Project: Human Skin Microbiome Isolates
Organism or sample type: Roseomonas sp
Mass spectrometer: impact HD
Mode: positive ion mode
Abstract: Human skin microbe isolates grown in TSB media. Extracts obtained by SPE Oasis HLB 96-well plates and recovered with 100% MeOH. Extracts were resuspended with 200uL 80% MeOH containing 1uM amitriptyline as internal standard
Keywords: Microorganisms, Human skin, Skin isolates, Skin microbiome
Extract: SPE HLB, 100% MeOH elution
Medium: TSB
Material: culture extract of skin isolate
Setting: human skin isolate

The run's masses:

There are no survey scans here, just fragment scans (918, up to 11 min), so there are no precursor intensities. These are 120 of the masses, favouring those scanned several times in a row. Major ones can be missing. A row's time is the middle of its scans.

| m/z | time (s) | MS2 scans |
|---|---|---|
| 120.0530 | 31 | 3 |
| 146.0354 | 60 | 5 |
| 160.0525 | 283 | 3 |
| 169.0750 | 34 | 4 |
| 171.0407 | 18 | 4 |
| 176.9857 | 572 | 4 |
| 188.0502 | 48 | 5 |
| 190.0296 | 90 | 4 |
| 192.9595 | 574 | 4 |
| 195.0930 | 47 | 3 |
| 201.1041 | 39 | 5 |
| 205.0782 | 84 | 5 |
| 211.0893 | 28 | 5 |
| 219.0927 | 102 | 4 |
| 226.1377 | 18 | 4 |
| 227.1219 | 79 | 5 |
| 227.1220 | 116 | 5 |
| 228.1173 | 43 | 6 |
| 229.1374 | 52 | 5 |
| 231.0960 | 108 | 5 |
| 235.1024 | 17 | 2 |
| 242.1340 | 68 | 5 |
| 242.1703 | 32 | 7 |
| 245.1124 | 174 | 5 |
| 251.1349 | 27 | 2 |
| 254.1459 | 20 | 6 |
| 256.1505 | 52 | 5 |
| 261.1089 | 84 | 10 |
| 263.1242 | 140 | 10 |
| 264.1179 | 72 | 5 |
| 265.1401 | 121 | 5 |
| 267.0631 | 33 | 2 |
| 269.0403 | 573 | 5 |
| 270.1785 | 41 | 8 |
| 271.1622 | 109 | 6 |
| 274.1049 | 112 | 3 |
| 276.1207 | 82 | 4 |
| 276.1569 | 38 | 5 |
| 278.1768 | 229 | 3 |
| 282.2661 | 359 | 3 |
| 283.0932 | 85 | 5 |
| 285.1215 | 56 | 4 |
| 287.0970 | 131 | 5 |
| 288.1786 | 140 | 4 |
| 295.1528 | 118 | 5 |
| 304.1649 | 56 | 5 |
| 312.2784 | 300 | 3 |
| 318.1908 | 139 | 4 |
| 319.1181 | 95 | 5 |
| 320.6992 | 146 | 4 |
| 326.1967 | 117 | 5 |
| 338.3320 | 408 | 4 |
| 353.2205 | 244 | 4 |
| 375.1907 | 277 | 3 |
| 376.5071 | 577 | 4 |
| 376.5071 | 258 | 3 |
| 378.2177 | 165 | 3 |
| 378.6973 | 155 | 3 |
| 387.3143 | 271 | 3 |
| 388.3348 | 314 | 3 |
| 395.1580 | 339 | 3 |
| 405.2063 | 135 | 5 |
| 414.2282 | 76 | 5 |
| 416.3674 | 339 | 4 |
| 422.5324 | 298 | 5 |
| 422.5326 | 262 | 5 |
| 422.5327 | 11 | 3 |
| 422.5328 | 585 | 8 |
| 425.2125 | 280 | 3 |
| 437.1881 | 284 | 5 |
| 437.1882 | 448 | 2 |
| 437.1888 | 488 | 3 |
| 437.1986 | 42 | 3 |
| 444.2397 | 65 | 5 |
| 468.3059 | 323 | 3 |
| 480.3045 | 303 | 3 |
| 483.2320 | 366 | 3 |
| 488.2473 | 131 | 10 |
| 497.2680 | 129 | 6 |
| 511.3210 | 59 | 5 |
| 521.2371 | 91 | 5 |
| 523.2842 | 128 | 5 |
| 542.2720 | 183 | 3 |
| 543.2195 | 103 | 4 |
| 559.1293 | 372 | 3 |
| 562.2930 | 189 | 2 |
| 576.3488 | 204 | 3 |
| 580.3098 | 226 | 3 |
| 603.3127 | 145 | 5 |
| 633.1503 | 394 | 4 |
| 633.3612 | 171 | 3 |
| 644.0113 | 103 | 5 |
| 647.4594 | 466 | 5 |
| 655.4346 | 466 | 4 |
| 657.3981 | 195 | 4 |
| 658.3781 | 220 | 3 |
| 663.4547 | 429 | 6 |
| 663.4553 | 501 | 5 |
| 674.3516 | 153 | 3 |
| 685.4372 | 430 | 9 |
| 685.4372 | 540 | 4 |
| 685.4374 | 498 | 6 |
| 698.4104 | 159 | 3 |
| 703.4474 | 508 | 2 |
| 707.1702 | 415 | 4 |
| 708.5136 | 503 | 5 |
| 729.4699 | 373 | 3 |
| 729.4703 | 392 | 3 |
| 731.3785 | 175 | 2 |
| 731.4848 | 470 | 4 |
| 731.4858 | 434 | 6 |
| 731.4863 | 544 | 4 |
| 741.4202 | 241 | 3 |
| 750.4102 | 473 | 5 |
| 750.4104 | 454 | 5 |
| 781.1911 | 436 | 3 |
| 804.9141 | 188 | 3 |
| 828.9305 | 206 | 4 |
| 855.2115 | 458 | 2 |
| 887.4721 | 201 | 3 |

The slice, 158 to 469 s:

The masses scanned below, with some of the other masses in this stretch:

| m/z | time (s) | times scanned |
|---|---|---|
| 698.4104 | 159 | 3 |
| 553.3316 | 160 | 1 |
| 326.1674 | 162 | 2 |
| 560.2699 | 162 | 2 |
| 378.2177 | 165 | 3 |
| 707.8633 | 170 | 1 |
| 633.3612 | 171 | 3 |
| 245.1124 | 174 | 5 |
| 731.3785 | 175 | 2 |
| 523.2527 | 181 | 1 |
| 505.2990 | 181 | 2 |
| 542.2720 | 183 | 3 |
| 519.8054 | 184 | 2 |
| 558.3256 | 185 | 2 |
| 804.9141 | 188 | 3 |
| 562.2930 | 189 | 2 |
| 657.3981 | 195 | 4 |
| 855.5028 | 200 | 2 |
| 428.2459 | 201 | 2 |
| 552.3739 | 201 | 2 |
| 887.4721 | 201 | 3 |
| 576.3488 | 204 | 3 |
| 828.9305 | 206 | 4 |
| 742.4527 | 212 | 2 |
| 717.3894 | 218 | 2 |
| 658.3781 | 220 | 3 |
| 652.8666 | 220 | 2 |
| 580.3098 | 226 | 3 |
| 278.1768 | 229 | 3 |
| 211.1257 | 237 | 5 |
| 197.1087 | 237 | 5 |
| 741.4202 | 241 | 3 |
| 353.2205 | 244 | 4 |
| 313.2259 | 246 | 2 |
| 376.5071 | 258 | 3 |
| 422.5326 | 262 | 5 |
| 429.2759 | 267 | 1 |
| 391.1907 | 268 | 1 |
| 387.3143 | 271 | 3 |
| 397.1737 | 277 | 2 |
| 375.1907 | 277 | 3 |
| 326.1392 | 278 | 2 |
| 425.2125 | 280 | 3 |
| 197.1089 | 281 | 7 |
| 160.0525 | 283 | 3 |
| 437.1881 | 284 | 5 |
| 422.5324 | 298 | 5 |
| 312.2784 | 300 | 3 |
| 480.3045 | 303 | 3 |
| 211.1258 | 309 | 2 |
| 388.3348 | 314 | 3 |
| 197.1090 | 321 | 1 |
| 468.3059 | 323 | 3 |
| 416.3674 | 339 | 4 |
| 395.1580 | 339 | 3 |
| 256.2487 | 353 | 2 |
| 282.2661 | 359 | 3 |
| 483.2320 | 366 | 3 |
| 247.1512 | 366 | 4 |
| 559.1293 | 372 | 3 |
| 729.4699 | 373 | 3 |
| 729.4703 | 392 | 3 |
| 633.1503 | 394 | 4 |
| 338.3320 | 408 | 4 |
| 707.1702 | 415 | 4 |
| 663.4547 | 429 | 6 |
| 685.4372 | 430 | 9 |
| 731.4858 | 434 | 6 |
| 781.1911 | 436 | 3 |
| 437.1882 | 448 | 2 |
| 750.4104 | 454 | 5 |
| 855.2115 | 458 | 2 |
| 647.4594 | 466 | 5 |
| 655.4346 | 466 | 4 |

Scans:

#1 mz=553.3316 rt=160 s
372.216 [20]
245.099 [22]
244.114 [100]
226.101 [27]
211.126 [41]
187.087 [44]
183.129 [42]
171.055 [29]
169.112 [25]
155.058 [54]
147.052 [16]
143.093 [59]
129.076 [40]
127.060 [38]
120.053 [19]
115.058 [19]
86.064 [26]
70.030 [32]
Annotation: Fragments with one fitting formula: 143.093 C5H11N4O+.

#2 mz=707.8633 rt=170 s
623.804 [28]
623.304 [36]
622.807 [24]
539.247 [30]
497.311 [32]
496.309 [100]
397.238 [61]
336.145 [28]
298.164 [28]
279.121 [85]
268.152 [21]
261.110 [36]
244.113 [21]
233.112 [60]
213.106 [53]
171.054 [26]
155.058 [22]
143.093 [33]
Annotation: Fragments with one fitting formula: 143.093 C5H11N4O+.

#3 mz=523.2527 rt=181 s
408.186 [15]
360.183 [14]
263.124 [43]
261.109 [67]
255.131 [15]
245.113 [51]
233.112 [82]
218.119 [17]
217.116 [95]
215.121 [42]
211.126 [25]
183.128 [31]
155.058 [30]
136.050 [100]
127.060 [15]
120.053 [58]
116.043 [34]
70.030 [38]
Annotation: Fragments with one fitting formula: 136.050 C6H6N3O+.

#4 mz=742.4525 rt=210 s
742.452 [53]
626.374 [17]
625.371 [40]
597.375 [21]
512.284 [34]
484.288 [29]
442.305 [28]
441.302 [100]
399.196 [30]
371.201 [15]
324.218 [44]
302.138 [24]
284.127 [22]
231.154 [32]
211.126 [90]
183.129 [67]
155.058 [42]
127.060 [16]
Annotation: Best ion formula, uncertain: C38H60N7O8+. The call may need more than this one scan.
Peaks:
- m/z 155.058 C7H9NO3+•
- m/z 284.127 C15H16N4O2+•
- m/z 302.138 C17H20NO4+
- m/z 371.201 C26H27O2+
- m/z 399.196 C27H27O3+
- m/z 484.288 C21H38N7O6+
- m/z 512.284 C22H38N7O7+
- m/z 597.375 C32H49N6O5+
- m/z 625.371 C33H49N6O6+
- m/z 742.452 precursor
Candidates for C38H59N7O8 [M+H]+, with the chance of each:
- CCC(C)C(NC(=O)C(NC(=O)C1CCCN1C(=O)C(Cc1ccccc1)NC(=O)C1CCCN1C(=O)CN)C(C)CC)C(=O)NC(C(=O)O)C(C)C, p=0.13
- CCC(C)C(NC(=O)C1CCCN1C(=O)C(Cc1ccccc1)NC(=O)C1CCCN1C(=O)CN)C(=O)NC(CC(C)C)C(=O)NC(C(=O)O)C(C)C, p=0.07
- none of these, p=0.80

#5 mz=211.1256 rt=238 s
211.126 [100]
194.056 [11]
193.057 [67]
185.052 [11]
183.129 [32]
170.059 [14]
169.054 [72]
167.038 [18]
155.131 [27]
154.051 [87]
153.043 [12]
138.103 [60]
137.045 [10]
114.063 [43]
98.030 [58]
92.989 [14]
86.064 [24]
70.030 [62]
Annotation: No confident match or formula.

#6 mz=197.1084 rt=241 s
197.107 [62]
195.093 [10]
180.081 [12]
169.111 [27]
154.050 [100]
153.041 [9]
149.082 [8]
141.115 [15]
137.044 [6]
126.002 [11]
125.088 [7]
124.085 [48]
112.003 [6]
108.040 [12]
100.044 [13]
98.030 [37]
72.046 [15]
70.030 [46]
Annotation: Losses from the precursor: NH3 to 180.081.

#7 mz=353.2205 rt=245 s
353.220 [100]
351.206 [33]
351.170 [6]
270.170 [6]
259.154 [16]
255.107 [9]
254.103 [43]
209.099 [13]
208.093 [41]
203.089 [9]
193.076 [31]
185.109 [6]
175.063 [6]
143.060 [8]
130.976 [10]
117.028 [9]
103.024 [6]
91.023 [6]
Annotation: Fragments with one fitting formula: 143.060 C9H7N2+.

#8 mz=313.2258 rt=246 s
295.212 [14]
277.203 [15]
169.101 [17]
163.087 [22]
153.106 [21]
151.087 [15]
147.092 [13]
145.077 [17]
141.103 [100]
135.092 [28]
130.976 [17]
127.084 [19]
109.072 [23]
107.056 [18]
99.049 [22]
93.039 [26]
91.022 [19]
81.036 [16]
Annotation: Losses from the precursor: 2 H2O to 277.203. Fragments with one fitting formula: 169.101 C13H13+, 147.092 C9H11N2+, 141.103 C7H13N2O+, 135.092 C8H11N2+.

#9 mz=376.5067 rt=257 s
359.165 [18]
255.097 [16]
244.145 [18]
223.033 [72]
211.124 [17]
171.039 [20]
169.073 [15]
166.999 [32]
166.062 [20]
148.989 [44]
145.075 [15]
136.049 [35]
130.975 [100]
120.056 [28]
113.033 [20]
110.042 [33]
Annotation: Likely inorganic or metal-containing ion. This scan alone may not settle the call.

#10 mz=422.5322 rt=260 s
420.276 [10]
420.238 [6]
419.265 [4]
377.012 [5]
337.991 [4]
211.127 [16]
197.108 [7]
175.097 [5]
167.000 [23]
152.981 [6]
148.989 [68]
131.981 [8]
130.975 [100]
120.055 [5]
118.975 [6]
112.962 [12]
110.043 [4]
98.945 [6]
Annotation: Likely inorganic or metal-containing ion.

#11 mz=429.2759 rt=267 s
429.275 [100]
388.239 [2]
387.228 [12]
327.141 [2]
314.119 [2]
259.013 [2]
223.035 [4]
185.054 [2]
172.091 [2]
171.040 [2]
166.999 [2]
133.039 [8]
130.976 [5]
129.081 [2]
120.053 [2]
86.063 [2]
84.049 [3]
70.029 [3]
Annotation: Best ion formula, uncertain: C25H37N2O4+.

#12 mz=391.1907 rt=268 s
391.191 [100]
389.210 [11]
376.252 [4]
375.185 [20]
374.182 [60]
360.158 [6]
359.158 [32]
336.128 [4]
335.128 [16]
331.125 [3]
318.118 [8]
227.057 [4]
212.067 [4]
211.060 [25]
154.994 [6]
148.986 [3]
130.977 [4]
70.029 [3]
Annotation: Losses from the precursor: C4H8 to 335.128. Fragments with one fitting formula: 70.029 C3H4NO+.

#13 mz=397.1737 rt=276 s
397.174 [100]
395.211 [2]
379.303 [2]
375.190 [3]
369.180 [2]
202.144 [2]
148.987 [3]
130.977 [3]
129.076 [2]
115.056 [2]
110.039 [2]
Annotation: Best ion formula, uncertain: C20H26N2NaO5+. This scan alone may not settle the call.

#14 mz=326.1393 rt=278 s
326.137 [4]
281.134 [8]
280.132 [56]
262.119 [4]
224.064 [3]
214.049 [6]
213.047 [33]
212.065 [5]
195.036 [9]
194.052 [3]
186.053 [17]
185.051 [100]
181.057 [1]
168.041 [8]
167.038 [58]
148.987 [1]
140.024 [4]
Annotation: Best ion formula, uncertain: C19H20NO4+. Much of the strong signal is not assigned to this ion.

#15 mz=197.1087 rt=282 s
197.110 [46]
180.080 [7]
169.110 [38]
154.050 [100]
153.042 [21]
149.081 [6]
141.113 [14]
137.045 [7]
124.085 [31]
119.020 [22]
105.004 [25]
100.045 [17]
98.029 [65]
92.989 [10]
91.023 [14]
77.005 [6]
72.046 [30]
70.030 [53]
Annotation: No confident match or formula.

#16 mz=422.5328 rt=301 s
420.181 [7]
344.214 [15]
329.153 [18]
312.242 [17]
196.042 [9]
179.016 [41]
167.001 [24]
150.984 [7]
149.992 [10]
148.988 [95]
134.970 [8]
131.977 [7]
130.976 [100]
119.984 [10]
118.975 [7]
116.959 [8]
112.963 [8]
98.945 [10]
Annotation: Likely inorganic or metal-containing ion. This scan alone may not settle the call.

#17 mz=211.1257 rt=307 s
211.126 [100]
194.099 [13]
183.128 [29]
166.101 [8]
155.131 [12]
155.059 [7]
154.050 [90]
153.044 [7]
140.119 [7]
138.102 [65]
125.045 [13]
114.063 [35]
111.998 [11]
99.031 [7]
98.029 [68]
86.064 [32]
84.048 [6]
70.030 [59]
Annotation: Losses from the precursor: NH3 to 194.099.

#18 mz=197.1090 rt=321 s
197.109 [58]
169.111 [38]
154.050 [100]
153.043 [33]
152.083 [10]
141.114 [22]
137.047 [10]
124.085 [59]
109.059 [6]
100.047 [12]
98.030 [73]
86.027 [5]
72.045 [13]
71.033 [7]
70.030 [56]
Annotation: Not annotated.

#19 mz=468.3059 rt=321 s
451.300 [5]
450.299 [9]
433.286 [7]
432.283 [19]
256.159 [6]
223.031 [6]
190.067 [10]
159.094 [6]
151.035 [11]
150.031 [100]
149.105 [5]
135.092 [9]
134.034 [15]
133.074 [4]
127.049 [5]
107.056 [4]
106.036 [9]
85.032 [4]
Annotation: Losses from the precursor: 2 H2O to 432.283. Fragments with one fitting formula: 135.092 C8H11N2+.

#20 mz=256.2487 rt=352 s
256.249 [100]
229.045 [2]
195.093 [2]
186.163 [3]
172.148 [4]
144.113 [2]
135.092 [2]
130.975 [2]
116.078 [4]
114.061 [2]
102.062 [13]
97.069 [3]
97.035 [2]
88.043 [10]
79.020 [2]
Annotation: Unknown.

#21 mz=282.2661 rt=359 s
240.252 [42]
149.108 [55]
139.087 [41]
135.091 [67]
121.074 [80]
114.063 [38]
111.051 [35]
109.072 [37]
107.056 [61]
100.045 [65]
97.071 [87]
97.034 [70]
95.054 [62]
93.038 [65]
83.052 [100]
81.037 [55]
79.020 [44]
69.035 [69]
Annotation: No confident match or formula.

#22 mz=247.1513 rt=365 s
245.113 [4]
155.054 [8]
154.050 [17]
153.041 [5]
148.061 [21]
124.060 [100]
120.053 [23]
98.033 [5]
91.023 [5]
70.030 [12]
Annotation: Unknown.

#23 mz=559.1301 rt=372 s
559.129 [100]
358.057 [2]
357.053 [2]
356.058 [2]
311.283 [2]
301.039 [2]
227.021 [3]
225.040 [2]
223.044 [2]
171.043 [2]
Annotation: Best ion formula, uncertain: C26H25ClN6NaO3S+. This scan alone may not settle the call.
Candidates for C26H25ClN6O3S [M+Na]+, with the chance of each:
- N#CCCN(C1CCCC1)S(=O)(=O)c1ccc(Nc2ncc3c(n2)-c2ccc(Cl)cc2NC(=O)C3)cc1, p=0.08
- [C-]#[N+]CCN(C1CCCC1)S(=O)(=O)c1ccc(Nc2ncc3c(n2)-c2ccc(Cl)cc2NC(=O)C3)cc1, p=0.03
- none of these, p=0.89

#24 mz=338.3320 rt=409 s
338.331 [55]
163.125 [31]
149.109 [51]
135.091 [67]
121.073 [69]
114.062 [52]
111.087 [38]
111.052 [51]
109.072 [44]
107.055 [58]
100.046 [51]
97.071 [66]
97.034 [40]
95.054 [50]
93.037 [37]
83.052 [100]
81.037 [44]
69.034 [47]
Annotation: Fragments with one fitting formula: 69.034 C4H5O+.

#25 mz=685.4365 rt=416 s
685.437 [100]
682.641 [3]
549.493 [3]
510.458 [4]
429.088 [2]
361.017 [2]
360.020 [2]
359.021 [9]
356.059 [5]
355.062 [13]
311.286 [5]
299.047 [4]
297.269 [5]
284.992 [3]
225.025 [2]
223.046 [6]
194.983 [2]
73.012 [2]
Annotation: Composition C42H63NaO4P+; not identified further. This ion alone may not settle the call.

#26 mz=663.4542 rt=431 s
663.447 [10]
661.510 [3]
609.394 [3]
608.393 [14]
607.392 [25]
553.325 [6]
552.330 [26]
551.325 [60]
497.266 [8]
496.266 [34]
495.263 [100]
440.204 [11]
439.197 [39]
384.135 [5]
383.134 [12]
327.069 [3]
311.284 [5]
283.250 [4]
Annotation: Composition C42H64O4P+; not identified further. This scan alone may not settle the call.

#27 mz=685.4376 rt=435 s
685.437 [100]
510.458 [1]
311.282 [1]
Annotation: Best ion formula, uncertain: C37H67O7P2+. This scan alone may not settle the call.

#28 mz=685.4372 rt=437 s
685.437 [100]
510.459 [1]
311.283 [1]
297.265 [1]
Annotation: Best ion formula, uncertain: C37H67O7P2+. This scan alone may not settle the call.

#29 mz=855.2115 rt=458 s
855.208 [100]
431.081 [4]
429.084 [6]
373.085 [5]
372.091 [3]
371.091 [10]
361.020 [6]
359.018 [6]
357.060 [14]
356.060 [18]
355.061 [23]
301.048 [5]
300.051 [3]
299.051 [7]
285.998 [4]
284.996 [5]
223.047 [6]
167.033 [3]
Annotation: Best ion formula, uncertain: C42H40NaO18+. This scan alone may not settle the call.
Peaks:
- m/z 357.060 C18H13O8+
- m/z 361.020 C16H9O10+
- m/z 371.091 C23H15O5+
- m/z 429.084 C12H22NaO15+
- m/z 431.081 C17H19O13+
- m/z 855.208 precursor

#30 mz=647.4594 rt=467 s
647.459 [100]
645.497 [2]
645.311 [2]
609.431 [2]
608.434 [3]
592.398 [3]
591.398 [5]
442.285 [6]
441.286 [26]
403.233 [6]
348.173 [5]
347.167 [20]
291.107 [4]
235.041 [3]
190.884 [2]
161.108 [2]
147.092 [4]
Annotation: Composition C42H64O3P+; not identified further. This scan alone may not settle the call.

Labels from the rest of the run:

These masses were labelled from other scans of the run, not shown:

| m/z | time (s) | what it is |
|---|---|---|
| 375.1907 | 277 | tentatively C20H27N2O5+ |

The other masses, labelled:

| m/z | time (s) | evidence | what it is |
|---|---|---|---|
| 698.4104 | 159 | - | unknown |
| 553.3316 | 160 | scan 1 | unknown |
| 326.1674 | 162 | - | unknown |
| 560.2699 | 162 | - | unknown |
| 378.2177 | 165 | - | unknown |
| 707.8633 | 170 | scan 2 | unknown |
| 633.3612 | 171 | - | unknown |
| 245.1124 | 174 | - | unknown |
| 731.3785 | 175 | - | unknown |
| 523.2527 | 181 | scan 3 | unknown |
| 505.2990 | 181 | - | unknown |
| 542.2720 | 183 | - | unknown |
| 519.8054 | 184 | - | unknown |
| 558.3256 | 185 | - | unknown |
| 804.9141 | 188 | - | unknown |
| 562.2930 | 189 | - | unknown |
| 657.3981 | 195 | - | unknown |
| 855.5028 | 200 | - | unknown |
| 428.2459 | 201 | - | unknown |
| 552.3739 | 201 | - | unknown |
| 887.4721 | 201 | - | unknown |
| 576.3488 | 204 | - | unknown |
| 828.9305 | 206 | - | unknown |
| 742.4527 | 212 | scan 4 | tentatively C38H60N7O8+ |
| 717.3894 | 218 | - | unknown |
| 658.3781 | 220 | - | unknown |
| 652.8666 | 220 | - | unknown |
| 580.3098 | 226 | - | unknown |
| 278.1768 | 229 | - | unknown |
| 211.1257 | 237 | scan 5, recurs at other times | unknown (perhaps background, or a peak's tail) |
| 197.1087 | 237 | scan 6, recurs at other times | unknown (perhaps background, or a peak's tail) |
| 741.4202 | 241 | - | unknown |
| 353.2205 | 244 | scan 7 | unknown |
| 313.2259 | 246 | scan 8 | unknown |
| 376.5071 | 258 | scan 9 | probably an inorganic or metal-containing ion |
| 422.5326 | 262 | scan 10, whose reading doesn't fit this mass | unknown |
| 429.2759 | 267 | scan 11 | tentatively C25H37N2O4+ |
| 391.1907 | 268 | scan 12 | unknown |
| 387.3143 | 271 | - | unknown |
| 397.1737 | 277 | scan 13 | tentatively C20H26N2NaO5+ |
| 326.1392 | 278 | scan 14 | tentatively C19H20NO4+ (the spectrum may be mixed) |
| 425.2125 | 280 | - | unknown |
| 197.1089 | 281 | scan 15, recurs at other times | unknown (perhaps background, or a peak's tail) |
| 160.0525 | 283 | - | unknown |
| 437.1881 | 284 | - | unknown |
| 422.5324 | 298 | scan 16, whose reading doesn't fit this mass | unknown |
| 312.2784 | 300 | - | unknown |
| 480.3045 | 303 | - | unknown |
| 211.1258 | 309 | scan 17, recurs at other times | unknown (perhaps background, or a peak's tail) |
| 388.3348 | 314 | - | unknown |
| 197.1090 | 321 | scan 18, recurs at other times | unknown (perhaps background, or a peak's tail) |
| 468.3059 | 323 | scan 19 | unknown |
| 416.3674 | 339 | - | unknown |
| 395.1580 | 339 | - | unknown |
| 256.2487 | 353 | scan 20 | unknown |
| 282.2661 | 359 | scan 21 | unknown |
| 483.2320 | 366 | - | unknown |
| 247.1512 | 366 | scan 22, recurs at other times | unknown (perhaps background, or a peak's tail) |
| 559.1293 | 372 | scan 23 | tentatively C26H25ClN6NaO3S+ |
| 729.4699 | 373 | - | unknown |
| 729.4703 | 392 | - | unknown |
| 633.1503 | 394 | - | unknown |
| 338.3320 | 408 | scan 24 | unknown |
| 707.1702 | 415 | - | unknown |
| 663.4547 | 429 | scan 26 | probably C42H64O4P+ |
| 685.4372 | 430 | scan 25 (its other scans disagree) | probably C42H63NaO4P+ |
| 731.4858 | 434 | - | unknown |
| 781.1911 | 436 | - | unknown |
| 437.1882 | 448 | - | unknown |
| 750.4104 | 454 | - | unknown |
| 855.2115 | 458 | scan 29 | tentatively C42H40NaO18+ |
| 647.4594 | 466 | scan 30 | probably C42H64O3P+ |
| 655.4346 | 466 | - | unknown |